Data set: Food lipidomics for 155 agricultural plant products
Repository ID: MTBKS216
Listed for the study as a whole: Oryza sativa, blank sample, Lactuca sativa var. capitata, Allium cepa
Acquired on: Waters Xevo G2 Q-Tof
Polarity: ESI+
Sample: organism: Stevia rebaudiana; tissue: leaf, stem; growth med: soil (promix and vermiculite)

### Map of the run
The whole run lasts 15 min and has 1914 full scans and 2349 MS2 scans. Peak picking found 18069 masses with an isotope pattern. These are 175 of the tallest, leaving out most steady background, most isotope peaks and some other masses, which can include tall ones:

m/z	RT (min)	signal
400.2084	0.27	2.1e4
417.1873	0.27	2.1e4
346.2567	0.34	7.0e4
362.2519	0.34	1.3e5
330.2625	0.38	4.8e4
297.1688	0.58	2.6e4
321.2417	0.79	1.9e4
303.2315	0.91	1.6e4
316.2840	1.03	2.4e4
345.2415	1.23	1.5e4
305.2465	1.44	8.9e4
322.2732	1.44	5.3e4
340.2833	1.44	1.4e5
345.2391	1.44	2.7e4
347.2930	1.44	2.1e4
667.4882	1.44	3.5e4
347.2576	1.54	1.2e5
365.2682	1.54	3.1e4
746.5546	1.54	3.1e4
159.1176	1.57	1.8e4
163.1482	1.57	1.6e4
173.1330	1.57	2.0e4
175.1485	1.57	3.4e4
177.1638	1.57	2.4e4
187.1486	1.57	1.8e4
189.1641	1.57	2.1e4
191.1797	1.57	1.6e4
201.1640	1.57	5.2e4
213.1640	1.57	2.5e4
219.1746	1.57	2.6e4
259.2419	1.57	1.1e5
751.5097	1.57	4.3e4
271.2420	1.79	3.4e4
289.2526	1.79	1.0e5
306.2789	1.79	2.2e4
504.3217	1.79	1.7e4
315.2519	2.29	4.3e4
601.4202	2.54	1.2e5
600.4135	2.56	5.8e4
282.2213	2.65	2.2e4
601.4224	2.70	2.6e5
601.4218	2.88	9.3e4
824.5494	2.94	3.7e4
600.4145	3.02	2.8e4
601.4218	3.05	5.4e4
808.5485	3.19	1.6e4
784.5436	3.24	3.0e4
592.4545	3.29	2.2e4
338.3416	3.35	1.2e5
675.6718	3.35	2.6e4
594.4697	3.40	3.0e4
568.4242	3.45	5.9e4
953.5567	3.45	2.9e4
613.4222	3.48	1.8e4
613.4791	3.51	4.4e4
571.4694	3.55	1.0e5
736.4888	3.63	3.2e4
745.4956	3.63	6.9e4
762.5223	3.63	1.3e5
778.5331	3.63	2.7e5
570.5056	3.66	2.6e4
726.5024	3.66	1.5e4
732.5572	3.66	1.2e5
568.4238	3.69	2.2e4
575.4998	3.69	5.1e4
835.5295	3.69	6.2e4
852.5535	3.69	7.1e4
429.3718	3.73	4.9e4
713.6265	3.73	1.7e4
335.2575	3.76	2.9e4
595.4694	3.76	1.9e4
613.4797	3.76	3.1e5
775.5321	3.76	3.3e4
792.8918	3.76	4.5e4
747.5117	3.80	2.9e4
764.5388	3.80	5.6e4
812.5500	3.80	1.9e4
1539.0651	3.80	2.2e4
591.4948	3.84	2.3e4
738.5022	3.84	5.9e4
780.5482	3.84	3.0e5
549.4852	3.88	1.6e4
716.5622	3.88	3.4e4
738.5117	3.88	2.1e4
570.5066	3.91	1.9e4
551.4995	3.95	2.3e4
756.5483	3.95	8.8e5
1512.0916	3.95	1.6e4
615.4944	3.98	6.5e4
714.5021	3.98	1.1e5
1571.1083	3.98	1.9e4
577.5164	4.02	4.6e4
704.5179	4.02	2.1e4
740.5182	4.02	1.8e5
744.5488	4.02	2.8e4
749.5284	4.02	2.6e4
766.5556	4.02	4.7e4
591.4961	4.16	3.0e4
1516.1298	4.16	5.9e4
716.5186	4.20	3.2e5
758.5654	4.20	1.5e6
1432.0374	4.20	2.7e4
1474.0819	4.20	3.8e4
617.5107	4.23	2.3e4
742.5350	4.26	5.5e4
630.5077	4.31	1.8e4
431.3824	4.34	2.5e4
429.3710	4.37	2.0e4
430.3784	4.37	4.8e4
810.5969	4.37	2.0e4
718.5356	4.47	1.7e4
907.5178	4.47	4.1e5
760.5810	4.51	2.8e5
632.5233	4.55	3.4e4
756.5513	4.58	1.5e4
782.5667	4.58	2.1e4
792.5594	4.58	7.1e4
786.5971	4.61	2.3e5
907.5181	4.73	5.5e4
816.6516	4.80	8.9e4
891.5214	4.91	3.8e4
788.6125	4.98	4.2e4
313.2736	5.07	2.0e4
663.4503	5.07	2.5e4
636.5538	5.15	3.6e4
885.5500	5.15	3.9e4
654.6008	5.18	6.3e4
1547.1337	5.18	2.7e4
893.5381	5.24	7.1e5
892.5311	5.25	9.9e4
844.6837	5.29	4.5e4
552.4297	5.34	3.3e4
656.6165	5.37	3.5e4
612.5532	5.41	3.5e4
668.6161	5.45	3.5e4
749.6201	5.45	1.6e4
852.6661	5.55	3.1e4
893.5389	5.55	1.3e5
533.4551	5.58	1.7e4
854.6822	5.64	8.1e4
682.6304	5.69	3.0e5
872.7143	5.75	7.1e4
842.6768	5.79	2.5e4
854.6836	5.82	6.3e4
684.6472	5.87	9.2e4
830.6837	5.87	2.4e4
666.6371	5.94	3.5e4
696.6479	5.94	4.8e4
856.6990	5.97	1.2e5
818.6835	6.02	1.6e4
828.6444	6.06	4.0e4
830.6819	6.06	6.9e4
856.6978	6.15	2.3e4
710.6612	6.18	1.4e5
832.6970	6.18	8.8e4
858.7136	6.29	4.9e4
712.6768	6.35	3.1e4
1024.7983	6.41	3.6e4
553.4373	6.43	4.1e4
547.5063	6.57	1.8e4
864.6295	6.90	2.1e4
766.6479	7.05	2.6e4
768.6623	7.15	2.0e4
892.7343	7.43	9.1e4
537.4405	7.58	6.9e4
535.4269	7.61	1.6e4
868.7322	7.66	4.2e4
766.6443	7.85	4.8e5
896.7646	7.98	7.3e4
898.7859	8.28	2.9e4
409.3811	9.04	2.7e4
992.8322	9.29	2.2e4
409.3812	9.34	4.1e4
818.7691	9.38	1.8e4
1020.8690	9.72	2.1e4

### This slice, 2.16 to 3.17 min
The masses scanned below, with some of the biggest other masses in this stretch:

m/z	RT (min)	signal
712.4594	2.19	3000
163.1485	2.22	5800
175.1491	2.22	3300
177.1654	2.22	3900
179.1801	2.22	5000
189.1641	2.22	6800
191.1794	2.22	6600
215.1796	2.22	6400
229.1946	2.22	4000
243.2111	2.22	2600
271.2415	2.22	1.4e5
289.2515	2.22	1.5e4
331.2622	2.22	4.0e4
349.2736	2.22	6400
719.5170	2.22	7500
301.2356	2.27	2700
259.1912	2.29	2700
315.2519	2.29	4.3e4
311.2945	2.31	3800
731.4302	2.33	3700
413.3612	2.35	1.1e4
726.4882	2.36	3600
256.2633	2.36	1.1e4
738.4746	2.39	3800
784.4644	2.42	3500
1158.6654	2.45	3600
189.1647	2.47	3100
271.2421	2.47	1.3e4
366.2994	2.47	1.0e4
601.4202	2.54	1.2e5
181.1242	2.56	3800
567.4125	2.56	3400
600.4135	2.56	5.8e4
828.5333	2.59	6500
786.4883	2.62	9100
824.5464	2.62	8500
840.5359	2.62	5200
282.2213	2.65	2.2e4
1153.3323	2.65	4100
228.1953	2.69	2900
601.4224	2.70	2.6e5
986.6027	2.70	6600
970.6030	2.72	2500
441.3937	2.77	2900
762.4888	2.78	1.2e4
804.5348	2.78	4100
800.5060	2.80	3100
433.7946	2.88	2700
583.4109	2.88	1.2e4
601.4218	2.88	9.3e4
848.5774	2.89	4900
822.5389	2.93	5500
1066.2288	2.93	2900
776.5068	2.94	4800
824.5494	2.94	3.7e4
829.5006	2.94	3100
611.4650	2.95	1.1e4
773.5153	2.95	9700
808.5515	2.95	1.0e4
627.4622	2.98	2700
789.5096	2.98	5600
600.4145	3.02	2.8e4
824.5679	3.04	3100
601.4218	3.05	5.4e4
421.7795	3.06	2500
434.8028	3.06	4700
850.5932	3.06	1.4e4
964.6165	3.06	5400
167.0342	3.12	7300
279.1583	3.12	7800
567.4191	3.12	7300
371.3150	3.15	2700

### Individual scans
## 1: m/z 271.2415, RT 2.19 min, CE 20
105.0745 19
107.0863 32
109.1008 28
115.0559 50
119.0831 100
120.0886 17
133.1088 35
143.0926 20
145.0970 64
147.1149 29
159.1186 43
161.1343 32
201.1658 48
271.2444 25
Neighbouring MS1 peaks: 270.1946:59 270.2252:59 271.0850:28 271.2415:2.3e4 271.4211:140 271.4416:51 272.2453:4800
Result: Ion formula probably C20H31+. Much of the strong signal is not assigned to this ion.

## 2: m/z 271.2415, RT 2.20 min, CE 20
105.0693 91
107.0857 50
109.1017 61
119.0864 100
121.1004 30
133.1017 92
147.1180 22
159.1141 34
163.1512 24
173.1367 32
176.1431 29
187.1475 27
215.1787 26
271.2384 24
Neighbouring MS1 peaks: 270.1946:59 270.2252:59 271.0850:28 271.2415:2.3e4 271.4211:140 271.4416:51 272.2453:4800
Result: Losses from the precursor: C4H8 to 215.1787. Formula candidates: C20H31+ 0.76. Under C20H31+: peaks explained: 215.1787 C16H23+, 187.1475 C14H19+, 147.1180 C11H15+, 133.1017 C10H13+, 119.0864 C9H11+, 109.1017 C8H13+, 107.0857 C8H11+, 105.0693 C8H9+.

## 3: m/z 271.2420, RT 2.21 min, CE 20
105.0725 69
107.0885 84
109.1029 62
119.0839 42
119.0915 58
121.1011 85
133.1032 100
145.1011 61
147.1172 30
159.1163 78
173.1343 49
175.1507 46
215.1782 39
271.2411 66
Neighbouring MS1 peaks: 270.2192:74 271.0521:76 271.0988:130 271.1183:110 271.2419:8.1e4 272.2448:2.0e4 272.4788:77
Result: Ion formula probably C20H31+.

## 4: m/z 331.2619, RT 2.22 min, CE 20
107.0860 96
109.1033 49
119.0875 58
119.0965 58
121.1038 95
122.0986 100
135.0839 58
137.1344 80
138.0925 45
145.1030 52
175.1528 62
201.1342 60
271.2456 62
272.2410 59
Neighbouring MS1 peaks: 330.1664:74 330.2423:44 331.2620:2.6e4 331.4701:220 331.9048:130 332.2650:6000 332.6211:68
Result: The ion is C22H35O2+. Much of the strong signal is not assigned to this ion.

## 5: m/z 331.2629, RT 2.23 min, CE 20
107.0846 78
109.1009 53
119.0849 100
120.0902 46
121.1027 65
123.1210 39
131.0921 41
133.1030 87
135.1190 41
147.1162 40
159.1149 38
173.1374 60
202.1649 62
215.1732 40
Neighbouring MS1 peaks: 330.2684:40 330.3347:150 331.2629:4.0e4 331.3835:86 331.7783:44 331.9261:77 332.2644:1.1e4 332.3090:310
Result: The ion is C22H35O2+. Much of the strong signal is not assigned to this ion.

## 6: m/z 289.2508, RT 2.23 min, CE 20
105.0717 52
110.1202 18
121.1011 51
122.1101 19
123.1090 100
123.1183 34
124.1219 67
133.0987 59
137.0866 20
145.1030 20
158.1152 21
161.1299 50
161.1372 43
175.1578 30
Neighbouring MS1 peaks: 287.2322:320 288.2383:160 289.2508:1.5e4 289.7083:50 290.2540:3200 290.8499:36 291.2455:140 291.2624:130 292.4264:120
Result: The ion is C20H33O+. Another ion of the same compound would help confirm this. Much of the strong signal is not assigned to this ion.

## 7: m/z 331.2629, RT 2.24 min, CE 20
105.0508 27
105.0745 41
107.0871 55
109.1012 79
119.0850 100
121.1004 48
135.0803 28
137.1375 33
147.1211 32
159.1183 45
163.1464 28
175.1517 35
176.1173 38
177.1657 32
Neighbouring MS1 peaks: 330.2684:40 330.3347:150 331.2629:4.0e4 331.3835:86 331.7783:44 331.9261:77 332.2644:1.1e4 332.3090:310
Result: Ion formula probably C22H35O2+. Confidence 0.89.
Annotated peaks:
  107.0871 C8H11+
  109.1012 C8H13+
  119.0850 C9H11+
  135.0803 C9H11O+
  159.1183 C12H15+
  163.1464 C12H19+
  177.1657 C13H21+

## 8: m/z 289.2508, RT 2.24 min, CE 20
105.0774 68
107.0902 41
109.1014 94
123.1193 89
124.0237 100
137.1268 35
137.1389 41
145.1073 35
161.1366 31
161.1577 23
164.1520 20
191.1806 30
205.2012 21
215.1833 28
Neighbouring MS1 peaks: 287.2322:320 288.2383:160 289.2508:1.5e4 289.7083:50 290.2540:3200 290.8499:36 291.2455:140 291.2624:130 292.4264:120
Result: The ion is C20H33O+. Another ion of the same compound would help confirm this. Much of the strong signal is not assigned to this ion.

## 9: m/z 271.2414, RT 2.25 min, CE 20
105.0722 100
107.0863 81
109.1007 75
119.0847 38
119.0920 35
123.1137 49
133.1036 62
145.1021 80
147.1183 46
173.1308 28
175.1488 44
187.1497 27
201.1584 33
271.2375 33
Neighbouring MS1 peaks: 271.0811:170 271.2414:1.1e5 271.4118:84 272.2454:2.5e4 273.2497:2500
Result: The ion is C20H31+. Confidence 0.94.
Annotated peaks:
  107.0863 C8H11+
  109.1007 C8H13+
  119.0847 C9H11+
  145.1021 C11H13+
  147.1183 C11H15+
  173.1308 C13H17+
  175.1488 C13H19+
  187.1497 C14H19+

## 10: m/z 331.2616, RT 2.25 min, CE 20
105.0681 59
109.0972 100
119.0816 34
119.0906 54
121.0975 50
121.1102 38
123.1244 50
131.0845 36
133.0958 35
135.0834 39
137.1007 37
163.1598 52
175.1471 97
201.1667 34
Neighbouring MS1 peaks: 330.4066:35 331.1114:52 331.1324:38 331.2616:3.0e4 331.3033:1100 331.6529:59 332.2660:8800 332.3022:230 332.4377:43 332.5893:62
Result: Ion formula probably C22H35O2+. Much of the strong signal is not assigned to this ion.

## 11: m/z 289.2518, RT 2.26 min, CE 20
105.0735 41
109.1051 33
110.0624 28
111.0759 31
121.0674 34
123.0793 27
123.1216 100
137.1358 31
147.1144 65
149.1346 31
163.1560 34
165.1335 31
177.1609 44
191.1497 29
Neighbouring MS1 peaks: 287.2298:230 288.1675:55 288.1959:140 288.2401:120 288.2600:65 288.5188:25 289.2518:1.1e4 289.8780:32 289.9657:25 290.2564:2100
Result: Ion formula probably C20H33O+. Much of the strong signal is not assigned to this ion.

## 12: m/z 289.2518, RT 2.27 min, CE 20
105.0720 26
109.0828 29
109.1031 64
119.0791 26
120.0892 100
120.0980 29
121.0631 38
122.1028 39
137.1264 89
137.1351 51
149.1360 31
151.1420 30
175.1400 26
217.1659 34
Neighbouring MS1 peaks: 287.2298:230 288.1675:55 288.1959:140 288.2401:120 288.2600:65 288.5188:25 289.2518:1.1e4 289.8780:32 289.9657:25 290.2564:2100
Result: The ion is C20H33O+. Another ion of the same compound would help confirm this. Much of the strong signal is not assigned to this ion.

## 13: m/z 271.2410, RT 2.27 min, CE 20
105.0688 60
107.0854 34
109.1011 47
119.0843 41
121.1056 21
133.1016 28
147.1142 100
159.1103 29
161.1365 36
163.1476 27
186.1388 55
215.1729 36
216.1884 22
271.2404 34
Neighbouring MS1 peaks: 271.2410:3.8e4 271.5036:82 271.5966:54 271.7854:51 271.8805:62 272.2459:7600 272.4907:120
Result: Ion formula probably C20H31+. Confidence 0.73.
Annotated peaks:
  105.0688 C8H9+
  107.0854 C8H11+
  109.1011 C8H13+
  119.0843 C9H11+
  133.1016 C10H13+
  163.1476 C12H19+
  271.2404 C20H31+ precursor

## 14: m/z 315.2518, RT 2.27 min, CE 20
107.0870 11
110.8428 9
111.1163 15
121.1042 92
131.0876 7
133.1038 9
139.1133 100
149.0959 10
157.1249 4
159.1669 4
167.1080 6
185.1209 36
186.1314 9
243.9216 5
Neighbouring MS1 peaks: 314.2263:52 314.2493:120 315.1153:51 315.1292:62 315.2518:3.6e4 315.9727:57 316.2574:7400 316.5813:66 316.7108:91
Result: [M+H]+ of C18H34O4; best candidate, uncertain: Dibutyl sebacate, CCCCOC(=O)CCCCCCCCC(=O)OCCCC. Much of the strong signal is not assigned to this ion.

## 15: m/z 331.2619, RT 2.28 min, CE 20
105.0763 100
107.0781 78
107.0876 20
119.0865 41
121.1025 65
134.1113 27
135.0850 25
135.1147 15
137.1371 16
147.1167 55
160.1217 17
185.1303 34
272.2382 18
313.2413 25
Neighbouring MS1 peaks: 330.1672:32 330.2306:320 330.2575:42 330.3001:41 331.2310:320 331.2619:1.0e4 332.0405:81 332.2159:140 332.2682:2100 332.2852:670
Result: Ion formula probably C22H35O2+. A better scan would help confirm this. Much of the strong signal is not assigned to this ion.

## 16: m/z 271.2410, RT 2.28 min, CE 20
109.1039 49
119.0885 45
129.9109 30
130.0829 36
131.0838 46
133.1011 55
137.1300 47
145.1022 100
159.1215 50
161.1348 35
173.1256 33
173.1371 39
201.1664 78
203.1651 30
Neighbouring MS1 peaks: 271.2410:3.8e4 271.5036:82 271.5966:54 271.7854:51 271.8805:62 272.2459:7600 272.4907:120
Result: Ion formula probably C20H31+. Much of the strong signal is not assigned to this ion.

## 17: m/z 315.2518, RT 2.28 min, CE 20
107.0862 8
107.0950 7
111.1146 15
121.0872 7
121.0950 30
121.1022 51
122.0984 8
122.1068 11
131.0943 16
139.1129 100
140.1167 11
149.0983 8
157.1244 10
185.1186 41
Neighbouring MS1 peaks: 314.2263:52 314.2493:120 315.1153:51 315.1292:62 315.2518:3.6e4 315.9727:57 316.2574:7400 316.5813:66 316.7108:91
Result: [M+H]+ of C18H34O4; best candidate, uncertain: Dibutyl sebacate, CCCCOC(=O)CCCCCCCCC(=O)OCCCC. Confidence 0.59. Class: Fatty Acyls.
Possible structures for C18H34O4 [M+H]+ (probability):
  0.59 Dibutyl sebacate, CCCCOC(=O)CCCCCCCCC(=O)OCCCC
  0.07 bis(2-methylpropyl) decanedioate, CC(C)COC(=O)CCCCCCCCC(=O)OCC(C)C
  0.34 not listed
Annotated peaks:
  107.0862 C8H11+
  139.1129 C9H15O+
  185.1186 C10H17O3+

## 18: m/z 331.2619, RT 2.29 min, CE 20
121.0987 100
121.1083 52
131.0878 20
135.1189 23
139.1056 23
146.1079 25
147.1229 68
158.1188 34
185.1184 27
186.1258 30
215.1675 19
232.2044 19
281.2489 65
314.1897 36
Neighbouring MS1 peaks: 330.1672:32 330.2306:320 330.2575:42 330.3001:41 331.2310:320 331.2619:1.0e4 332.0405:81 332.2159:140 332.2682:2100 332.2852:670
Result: The ion is C22H35O2+. A better scan would help confirm this. Much of the strong signal is not assigned to this ion.

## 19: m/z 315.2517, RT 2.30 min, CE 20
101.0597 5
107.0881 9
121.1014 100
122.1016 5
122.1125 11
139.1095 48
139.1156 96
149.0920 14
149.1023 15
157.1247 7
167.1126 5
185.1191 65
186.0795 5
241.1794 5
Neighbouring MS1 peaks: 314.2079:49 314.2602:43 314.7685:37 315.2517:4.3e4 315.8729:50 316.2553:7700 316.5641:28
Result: The ion is C18H35O4+. A better scan would help confirm this. Much of the strong signal is not assigned to this ion.

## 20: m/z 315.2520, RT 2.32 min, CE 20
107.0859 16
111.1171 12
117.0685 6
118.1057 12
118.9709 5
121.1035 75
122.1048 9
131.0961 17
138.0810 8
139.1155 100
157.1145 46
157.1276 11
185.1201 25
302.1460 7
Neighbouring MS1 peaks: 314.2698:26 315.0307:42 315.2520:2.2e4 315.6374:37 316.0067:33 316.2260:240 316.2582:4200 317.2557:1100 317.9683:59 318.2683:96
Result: The ion is C18H35O4+. A better scan would help confirm this. Much of the strong signal is not assigned to this ion.

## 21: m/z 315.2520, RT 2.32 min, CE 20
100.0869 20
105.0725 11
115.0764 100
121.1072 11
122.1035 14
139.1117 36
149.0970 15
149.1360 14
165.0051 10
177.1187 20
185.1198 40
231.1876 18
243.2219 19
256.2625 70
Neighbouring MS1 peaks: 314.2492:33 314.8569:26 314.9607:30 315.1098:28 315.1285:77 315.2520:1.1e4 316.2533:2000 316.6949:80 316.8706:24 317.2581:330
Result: The ion is C18H35O4+. A better scan would help confirm this. Much of the strong signal is not assigned to this ion.

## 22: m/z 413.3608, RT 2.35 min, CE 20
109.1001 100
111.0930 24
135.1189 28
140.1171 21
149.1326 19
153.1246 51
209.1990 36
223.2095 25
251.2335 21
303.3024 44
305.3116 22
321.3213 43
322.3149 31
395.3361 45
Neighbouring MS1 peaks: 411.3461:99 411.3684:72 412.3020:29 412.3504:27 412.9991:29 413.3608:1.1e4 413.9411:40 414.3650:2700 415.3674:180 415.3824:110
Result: Fragments with one fitting formula: 111.0930 C6H11N2+.

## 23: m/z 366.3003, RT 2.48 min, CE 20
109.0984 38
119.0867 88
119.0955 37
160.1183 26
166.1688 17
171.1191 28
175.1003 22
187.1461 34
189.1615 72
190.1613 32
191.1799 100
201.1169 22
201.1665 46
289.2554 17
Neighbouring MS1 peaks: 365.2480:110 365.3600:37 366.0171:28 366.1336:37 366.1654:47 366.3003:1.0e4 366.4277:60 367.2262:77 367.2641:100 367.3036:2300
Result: Ion formula probably C22H40NO3+. Much of the strong signal is not assigned to this ion.

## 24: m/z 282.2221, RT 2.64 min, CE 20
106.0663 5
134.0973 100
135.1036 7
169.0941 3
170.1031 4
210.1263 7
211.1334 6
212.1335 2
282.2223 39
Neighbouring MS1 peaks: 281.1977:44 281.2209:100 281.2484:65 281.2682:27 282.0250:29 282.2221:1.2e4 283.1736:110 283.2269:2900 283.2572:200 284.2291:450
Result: [M+H]+ of C20H27N; best candidate, uncertain: N-phenyl-4-(2,4,4-trimethylpentan-2-yl)aniline, CC(C)(C)CC(C)(C)c1ccc(Nc2ccccc2)cc1. Confidence 0.57. Class: Benzene and substituted derivatives.
Possible structures for C20H27N [M+H]+ (probability):
  0.57 N-phenyl-4-(2,4,4-trimethylpentan-2-yl)aniline, CC(C)(C)CC(C)(C)c1ccc(Nc2ccccc2)cc1
  0.10 DBDPA, CC(C)(C)c1ccc(Nc2ccc(C(C)(C)C)cc2)cc1
  0.06 4-(2-methylheptan-2-yl)-N-phenylaniline, CCCCCC(C)(C)c1ccc(Nc2ccccc2)cc1
  0.27 not listed
Annotated peaks:
  106.0663 C7H8N+
  134.0973 C9H12N+
  210.1263 C15H16N+
  282.2223 C20H28N+ precursor

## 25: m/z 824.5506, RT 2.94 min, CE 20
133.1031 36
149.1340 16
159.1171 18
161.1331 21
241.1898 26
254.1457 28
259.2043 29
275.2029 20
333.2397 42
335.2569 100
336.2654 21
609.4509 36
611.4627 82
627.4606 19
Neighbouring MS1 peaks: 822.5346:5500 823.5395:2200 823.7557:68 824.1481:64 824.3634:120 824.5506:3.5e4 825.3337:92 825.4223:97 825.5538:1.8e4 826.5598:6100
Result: Ion formula probably C45H79NO10P+. Another ion of the same compound would help confirm this. Confidence 0.53.
Annotated peaks:
  149.1340 C11H17+
  159.1171 C12H15+
  161.1331 C12H17+
  259.2043 C18H27O+
  275.2029 C18H27O2+
  333.2397 C21H33O3+
  335.2569 C21H35O3+

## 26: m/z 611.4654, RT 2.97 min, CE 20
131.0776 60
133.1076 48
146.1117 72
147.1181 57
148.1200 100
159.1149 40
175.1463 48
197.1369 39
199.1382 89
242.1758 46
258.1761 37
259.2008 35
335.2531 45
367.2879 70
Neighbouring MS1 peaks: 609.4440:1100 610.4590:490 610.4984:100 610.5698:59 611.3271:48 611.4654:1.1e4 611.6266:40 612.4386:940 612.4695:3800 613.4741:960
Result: Comes out with scan 25, which has this ion among its fragments, so it may be a piece formed before the scan. Going by this scan only: Ion formula probably C39H63O5+. A better scan would help confirm this. Much of the strong signal is not assigned to this ion.

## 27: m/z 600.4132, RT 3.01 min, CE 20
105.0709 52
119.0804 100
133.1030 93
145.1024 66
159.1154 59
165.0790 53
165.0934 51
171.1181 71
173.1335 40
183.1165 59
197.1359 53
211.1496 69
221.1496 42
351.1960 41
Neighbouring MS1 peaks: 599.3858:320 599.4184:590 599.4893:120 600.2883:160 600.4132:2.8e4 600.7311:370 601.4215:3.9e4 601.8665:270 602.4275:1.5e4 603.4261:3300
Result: Fragments with one fitting formula: 119.0804 C4H11N2O2+.

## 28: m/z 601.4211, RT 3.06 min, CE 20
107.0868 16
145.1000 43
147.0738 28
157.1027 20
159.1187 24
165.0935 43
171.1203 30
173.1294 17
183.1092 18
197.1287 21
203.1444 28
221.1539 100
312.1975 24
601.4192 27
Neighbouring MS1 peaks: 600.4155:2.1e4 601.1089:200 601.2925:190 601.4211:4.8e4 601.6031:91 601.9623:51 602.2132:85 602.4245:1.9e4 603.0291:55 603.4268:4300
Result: The ion is C40H57O4+. A better scan would help confirm this.

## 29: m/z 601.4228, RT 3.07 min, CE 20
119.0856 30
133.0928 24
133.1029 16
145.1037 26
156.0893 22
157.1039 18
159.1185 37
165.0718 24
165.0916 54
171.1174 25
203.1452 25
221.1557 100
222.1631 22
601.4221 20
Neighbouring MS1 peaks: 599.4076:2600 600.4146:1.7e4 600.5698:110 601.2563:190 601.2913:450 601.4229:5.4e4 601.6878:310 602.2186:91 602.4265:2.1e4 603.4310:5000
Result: Ion formula probably C40H57O4+. Confidence 0.59. Class: Prenol lipids.
Annotated peaks:
  119.0856 C9H11+
  133.1029 C10H13+
  159.1185 C12H15+
  165.0718 C13H9+
  165.0916 C10H13O2+
  171.1174 C13H15+
  203.1452 C14H19O+
  221.1557 C14H21O2+
  601.4221 C40H57O4+ precursor

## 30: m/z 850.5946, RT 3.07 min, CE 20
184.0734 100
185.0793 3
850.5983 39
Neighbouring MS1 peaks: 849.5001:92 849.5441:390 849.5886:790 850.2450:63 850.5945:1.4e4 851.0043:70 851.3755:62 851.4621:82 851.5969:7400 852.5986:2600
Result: Ion C48H85NO9P+, likely [M+H]+ of C48H84NO9P; structure open. Confidence 0.88. Class: Glycerophospholipids.
Annotated peaks:
  184.0734 C5H15NO4P+
  850.5983 C48H85NO9P+ precursor

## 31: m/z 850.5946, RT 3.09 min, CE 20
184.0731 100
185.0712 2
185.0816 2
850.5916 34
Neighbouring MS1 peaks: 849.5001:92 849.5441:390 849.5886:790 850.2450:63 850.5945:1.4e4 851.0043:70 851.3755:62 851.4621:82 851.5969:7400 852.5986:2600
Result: Ion C48H85NO9P+, likely [M+H]+ of C48H84NO9P; structure open. Confidence 0.84. Class: Glycerophospholipids.
Annotated peaks:
  184.0731 C5H15NO4P+
  850.5916 C48H85NO9P+ precursor

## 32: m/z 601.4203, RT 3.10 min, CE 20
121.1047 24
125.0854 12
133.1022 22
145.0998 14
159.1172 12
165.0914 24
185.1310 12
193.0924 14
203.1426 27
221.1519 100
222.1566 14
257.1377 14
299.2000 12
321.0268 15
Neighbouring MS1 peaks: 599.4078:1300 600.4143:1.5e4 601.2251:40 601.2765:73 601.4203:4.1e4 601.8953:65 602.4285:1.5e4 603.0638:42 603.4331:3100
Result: The ion is C40H57O4+. A better scan would help confirm this. Confidence 0.96.
Possible structures for C40H56O4 [M+H]+ (probability):
  0.06 capsorubin, CC(C=CC=C(C)C=CC(=O)C1(C)CC(O)CC1(C)C)=CC=CC=C(C)C=CC=C(C)C=CC(=O)C1(C)CC(O)CC1(C)C
  0.03 Nostoxanthin, CC(C=CC=C(C)C=CC1=C(C)CC(O)C(O)C1(C)C)=CC=CC=C(C)C=CC=C(C)C=CC1=C(C)CC(O)C(O)C1(C)C
  0.03 luteoxanthin, CC(C=CC=C(C)C=CC12OC1(C)CC(O)CC2(C)C)=CC=CC=C(C)C=CC=C(C)C1C=C2C(C)(C)CC(O)CC2(C)O1
  0.88 not listed
Annotated peaks:
  133.1022 C10H13+
  145.0998 C11H13+
  159.1172 C12H15+
  165.0914 C10H13O2+
  185.1310 C14H17+
  203.1426 C14H19O+
  221.1519 C14H21O2+
  299.2000 C20H27O2+

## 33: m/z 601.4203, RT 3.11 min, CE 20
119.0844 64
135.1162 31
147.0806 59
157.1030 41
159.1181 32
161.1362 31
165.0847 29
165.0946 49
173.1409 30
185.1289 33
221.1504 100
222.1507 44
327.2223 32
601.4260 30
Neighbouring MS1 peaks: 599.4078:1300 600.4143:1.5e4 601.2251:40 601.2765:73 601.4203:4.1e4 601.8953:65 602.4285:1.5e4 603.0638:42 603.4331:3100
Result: The ion is C40H57O4+. A better scan would help confirm this. Much of the strong signal is not assigned to this ion.

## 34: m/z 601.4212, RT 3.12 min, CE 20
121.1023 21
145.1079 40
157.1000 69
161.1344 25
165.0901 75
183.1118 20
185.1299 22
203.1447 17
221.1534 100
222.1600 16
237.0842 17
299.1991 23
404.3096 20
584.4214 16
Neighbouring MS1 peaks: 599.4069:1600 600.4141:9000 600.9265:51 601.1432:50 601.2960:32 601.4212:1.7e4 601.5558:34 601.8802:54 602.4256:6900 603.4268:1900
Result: The ion is C40H57O4+. Confidence 0.97. Class: Prenol lipids. A better scan would help confirm this.
Annotated peaks:
  157.1000 C12H13+
  165.0901 C10H13O2+
  203.1447 C14H19O+
  221.1534 C14H21O2+
  299.1991 C20H27O2+

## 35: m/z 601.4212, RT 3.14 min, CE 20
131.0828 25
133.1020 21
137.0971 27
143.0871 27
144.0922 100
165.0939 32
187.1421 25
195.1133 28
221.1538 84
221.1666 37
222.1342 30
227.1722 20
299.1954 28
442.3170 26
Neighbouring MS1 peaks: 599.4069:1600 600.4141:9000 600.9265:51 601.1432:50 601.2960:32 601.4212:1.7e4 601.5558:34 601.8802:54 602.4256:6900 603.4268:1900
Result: Ion formula probably C40H57O4+. A better scan would help confirm this. Much of the strong signal is not assigned to this ion.

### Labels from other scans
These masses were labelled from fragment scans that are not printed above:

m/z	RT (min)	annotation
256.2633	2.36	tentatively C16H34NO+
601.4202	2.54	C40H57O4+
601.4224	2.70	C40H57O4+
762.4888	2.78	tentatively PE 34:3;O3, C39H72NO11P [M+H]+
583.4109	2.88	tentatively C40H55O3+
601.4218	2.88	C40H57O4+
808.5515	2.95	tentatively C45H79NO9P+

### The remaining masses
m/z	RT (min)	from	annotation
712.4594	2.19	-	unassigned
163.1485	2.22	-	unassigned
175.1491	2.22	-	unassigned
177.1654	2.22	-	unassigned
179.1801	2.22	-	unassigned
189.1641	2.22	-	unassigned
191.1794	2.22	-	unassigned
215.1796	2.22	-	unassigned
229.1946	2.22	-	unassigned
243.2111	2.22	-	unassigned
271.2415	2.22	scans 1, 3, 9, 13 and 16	tentatively C20H31+ (the spectrum may be mixed)
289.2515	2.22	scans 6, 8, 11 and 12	probably C20H33O+ (the spectrum may be mixed)
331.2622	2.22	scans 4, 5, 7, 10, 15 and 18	probably C22H35O2+ (the spectrum may be mixed)
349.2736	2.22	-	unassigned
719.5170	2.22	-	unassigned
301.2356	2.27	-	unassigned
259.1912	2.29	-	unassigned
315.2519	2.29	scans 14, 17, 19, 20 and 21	tentatively Dibutyl sebacate, C18H34O4 [M+H]+ (the spectrum may be mixed), usually a lab contaminant
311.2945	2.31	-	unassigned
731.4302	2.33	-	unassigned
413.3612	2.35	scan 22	unassigned
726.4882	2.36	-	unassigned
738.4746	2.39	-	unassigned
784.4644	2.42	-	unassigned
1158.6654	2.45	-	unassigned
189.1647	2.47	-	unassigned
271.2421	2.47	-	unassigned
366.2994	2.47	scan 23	tentatively C22H40NO3+ (the spectrum may be mixed)
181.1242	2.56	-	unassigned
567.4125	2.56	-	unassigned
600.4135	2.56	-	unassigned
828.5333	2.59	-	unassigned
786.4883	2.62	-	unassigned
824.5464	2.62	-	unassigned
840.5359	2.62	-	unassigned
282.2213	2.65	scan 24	tentatively N-phenyl-4-(2,4,4-trimethylpentan-2-yl)aniline, C20H27N [M+H]+, usually a lab contaminant
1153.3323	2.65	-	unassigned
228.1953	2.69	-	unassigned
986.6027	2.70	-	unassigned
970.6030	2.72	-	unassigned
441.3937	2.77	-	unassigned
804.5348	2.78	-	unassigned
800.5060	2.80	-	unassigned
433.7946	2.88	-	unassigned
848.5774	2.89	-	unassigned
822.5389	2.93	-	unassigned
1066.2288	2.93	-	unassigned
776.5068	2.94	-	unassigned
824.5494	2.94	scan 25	tentatively C45H79NO10P+
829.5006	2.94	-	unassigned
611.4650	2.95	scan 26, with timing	C39H63O5+, probably an in-source fragment of the molecule that gives 824.5494 (tentatively C45H79NO10P+)
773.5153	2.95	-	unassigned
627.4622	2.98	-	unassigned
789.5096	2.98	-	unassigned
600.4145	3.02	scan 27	unassigned
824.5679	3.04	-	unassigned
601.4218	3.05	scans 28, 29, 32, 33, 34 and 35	probably C40H57O4+
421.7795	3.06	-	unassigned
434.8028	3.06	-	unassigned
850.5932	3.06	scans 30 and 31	probably C48H84NO9P [M+H]+
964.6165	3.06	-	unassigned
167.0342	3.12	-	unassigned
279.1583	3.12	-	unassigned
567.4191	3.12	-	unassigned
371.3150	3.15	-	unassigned